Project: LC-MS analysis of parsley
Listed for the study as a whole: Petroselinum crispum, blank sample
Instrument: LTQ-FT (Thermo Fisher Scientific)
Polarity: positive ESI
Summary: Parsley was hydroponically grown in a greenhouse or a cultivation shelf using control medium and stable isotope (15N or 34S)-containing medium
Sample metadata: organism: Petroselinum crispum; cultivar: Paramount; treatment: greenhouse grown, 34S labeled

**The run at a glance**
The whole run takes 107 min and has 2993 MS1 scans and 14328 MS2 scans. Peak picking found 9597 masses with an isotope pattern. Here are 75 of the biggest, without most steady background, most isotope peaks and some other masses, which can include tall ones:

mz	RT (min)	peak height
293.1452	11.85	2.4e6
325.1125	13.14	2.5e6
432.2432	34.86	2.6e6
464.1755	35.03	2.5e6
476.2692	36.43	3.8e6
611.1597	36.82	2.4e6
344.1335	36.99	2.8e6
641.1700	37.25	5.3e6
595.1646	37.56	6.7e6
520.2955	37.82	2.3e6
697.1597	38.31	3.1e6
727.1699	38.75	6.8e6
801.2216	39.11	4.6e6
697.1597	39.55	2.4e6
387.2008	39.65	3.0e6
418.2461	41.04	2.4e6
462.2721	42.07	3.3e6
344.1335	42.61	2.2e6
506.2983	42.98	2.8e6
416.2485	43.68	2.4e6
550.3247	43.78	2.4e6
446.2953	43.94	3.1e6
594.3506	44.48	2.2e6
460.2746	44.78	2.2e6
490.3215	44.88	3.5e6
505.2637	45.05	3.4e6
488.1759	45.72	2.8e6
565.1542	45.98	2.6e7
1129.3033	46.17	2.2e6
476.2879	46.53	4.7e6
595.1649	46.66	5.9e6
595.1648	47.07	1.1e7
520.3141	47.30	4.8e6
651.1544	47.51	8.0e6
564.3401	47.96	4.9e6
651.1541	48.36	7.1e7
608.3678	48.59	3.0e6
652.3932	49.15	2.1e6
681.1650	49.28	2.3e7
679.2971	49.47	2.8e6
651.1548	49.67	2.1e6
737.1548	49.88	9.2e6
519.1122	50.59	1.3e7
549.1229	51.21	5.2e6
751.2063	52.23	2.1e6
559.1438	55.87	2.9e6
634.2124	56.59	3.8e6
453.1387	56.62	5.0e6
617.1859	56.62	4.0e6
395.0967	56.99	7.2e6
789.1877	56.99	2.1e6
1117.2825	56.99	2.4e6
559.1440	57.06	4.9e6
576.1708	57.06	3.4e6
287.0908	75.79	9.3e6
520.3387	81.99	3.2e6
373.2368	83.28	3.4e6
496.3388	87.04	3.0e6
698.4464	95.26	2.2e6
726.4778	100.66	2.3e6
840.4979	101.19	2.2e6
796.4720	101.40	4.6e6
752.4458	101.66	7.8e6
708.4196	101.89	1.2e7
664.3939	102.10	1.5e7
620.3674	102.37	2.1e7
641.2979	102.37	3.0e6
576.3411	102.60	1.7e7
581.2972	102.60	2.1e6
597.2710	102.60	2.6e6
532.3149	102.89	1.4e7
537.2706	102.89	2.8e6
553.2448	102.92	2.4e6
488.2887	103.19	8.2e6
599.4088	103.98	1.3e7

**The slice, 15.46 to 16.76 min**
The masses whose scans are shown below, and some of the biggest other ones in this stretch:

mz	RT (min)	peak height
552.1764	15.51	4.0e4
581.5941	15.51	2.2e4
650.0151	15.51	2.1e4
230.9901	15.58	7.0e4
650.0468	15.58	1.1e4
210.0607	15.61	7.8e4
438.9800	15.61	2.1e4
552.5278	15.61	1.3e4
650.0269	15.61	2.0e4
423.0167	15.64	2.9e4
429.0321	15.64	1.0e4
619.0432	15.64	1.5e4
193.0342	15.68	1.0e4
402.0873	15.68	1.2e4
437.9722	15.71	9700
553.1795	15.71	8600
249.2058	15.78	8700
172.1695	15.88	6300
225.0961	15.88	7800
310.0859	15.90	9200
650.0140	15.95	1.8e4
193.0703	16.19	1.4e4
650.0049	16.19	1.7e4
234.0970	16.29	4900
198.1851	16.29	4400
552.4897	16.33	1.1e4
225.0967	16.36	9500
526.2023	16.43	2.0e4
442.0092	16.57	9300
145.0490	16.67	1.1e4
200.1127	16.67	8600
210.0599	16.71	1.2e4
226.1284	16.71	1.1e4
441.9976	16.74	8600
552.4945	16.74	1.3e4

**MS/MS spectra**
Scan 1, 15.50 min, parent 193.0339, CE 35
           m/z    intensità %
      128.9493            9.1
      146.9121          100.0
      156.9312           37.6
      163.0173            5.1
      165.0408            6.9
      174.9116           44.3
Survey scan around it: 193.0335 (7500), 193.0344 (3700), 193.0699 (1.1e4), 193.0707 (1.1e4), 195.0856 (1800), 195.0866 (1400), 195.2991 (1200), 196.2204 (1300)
Likely inorganic or metal-containing ion. The spectrum may be mixed.

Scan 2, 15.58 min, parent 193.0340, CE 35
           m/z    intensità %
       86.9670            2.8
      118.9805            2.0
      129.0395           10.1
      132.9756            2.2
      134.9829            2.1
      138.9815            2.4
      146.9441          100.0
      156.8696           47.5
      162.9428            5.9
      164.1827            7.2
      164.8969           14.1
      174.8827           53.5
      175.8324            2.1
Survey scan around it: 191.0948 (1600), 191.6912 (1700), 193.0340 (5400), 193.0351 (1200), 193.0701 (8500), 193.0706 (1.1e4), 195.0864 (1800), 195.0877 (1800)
Likely inorganic or metal-containing ion. The spectrum may be mixed.

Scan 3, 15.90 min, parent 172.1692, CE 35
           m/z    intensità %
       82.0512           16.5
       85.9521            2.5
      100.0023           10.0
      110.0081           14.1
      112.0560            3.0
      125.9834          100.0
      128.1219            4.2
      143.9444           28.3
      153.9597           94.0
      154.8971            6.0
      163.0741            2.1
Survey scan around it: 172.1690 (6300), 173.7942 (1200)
Ion formula probably C10H22NO+. Much of the strong signal is not assigned to this ion.

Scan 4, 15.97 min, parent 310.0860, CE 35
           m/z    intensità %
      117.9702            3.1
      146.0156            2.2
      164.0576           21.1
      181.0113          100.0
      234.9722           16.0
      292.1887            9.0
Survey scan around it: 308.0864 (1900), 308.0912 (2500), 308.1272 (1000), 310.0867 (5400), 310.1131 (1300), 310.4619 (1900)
Ion formula probably C13H16N3O4S+.
Peak assignments:
- 164.0576: C8H8N2O2+•

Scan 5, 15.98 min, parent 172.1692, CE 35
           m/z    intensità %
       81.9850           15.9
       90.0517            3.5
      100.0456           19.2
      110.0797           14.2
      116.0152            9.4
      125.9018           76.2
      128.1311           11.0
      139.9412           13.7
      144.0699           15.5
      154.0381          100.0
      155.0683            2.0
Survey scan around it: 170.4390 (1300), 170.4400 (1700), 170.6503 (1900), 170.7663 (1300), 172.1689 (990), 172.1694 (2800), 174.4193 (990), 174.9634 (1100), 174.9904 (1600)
Ion formula probably C10H22NO+. Much of the strong signal is not assigned to this ion.

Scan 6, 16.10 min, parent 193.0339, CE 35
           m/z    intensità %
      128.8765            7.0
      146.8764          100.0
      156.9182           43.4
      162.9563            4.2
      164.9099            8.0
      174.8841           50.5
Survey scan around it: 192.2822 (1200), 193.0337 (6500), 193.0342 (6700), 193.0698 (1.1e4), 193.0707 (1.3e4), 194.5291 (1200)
Likely inorganic or metal-containing ion. The spectrum may be mixed.

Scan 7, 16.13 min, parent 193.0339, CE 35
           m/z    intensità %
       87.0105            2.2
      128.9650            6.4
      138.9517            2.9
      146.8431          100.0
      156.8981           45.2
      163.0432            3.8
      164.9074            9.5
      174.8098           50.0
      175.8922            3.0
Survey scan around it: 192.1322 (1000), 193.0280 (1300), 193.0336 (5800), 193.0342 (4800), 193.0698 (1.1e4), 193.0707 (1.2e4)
Likely inorganic or metal-containing ion. The spectrum may be mixed.

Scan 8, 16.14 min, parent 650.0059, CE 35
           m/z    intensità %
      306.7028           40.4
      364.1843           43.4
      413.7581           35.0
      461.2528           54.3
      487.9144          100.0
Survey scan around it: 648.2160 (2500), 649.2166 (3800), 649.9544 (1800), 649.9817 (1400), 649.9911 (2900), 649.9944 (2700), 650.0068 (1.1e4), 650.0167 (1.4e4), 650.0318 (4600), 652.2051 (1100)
Likely inorganic or metal-containing ion. The spectrum may be mixed.

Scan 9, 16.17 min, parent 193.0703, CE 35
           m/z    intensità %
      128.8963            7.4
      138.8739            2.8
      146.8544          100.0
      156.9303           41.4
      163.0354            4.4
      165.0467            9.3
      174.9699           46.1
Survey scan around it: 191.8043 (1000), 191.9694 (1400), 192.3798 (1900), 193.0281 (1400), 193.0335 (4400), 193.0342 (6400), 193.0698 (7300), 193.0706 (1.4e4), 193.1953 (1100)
Ion formula probably C7H13O6+. This scan alone may not settle the call. Much of the strong signal is not assigned to this ion. The spectrum may be mixed.

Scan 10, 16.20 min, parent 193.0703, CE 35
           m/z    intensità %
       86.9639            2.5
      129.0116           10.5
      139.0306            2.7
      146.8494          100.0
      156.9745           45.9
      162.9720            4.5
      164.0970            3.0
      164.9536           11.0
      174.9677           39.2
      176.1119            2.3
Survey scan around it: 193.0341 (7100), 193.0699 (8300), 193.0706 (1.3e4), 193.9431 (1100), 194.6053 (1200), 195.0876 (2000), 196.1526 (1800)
Ion formula probably C7H13O6+. This scan alone may not settle the call. Much of the strong signal is not assigned to this ion. The spectrum may be mixed.

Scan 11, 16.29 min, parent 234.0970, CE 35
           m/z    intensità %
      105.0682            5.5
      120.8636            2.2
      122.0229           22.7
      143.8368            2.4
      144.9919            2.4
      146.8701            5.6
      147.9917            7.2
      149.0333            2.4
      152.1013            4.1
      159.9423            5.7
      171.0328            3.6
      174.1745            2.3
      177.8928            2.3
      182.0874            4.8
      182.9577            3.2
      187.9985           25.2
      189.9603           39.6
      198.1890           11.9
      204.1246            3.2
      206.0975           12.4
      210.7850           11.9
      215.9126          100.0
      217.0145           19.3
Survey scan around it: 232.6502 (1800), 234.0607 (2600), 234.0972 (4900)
Ion formula probably C9H16NO6+. This ion alone may not settle the call. Much of the strong signal is not assigned to this ion.

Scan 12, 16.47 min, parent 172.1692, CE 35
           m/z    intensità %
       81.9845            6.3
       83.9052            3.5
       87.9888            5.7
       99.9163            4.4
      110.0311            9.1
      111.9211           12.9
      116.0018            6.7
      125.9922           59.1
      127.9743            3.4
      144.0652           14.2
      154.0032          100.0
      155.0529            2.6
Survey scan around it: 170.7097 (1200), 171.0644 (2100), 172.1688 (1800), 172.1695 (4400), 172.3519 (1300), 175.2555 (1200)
Ion formula probably C10H22NO+. Much of the strong signal is not assigned to this ion.

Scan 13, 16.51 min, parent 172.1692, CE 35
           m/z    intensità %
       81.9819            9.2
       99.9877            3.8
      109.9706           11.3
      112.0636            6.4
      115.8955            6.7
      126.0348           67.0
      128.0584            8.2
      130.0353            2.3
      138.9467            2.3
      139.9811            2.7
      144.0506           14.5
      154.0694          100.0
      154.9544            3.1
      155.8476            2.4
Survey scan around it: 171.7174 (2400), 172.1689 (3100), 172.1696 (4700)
Ion formula probably C10H22NO+. Much of the strong signal is not assigned to this ion. The spectrum may be mixed.

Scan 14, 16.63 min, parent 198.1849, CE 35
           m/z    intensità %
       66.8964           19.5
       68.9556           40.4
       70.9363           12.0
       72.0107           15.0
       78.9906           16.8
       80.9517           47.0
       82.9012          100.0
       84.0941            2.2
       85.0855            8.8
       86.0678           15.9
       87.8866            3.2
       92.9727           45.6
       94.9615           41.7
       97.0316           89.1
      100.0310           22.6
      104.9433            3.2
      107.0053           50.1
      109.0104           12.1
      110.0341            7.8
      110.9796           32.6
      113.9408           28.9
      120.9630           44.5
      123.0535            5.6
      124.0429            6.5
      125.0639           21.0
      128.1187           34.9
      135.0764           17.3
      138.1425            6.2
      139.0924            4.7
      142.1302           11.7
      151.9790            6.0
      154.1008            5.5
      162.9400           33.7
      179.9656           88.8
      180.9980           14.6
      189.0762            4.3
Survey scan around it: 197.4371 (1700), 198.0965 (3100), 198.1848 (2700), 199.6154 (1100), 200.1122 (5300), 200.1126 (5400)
Ion formula probably C12H24NO+. Much of the strong signal is not assigned to this ion. The spectrum may be mixed.

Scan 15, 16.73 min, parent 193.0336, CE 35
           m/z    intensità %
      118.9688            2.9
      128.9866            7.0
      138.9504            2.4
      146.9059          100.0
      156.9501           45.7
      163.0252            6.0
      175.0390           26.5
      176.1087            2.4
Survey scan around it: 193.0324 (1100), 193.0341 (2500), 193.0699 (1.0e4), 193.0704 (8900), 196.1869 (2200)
Likely inorganic or metal-containing ion. The spectrum may be mixed.

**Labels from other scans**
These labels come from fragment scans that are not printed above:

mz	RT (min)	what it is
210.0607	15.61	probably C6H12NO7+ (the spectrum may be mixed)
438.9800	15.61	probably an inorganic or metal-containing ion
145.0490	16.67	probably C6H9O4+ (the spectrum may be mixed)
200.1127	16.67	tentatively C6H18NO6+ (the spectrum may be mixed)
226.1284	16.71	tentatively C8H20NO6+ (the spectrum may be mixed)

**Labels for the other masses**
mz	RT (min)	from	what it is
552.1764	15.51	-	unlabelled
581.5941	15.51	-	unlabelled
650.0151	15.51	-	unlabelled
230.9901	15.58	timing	probably [M+K]+ of the molecule that gives 210.0607 (C6H8O7)
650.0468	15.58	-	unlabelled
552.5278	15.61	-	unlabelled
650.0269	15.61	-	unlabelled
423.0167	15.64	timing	probably [2M+K]+ of the molecule that gives 210.0607 (C6H8O7)
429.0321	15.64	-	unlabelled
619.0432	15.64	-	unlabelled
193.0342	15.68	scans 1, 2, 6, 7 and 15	probably an inorganic or metal-containing ion
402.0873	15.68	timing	probably [2M+NH4]+ of the molecule that gives 210.0607 (C6H8O7)
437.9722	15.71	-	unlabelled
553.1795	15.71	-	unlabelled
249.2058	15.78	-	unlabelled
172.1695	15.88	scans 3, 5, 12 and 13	tentatively C10H22NO+ (the spectrum may be mixed)
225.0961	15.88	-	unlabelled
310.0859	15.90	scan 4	tentatively C13H16N3O4S+
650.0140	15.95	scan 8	probably an inorganic or metal-containing ion
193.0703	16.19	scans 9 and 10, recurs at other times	tentatively C7H13O6+ (the spectrum may be mixed) (perhaps background, or a peak's tail)
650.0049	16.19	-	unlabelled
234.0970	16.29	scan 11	tentatively C9H16NO6+ (the spectrum may be mixed)
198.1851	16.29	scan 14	tentatively C12H24NO+ (the spectrum may be mixed)
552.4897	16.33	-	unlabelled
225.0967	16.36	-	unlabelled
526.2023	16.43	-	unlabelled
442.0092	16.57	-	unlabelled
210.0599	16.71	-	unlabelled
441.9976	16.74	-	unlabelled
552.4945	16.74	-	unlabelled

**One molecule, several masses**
- At 15.61 min, 4 masses probably come from one molecule, C6H8O7: 210.0607 [M+NH4]+, 230.9901 [M+K]+, 402.0873 [2M+NH4]+ and 423.0167 [2M+K]+.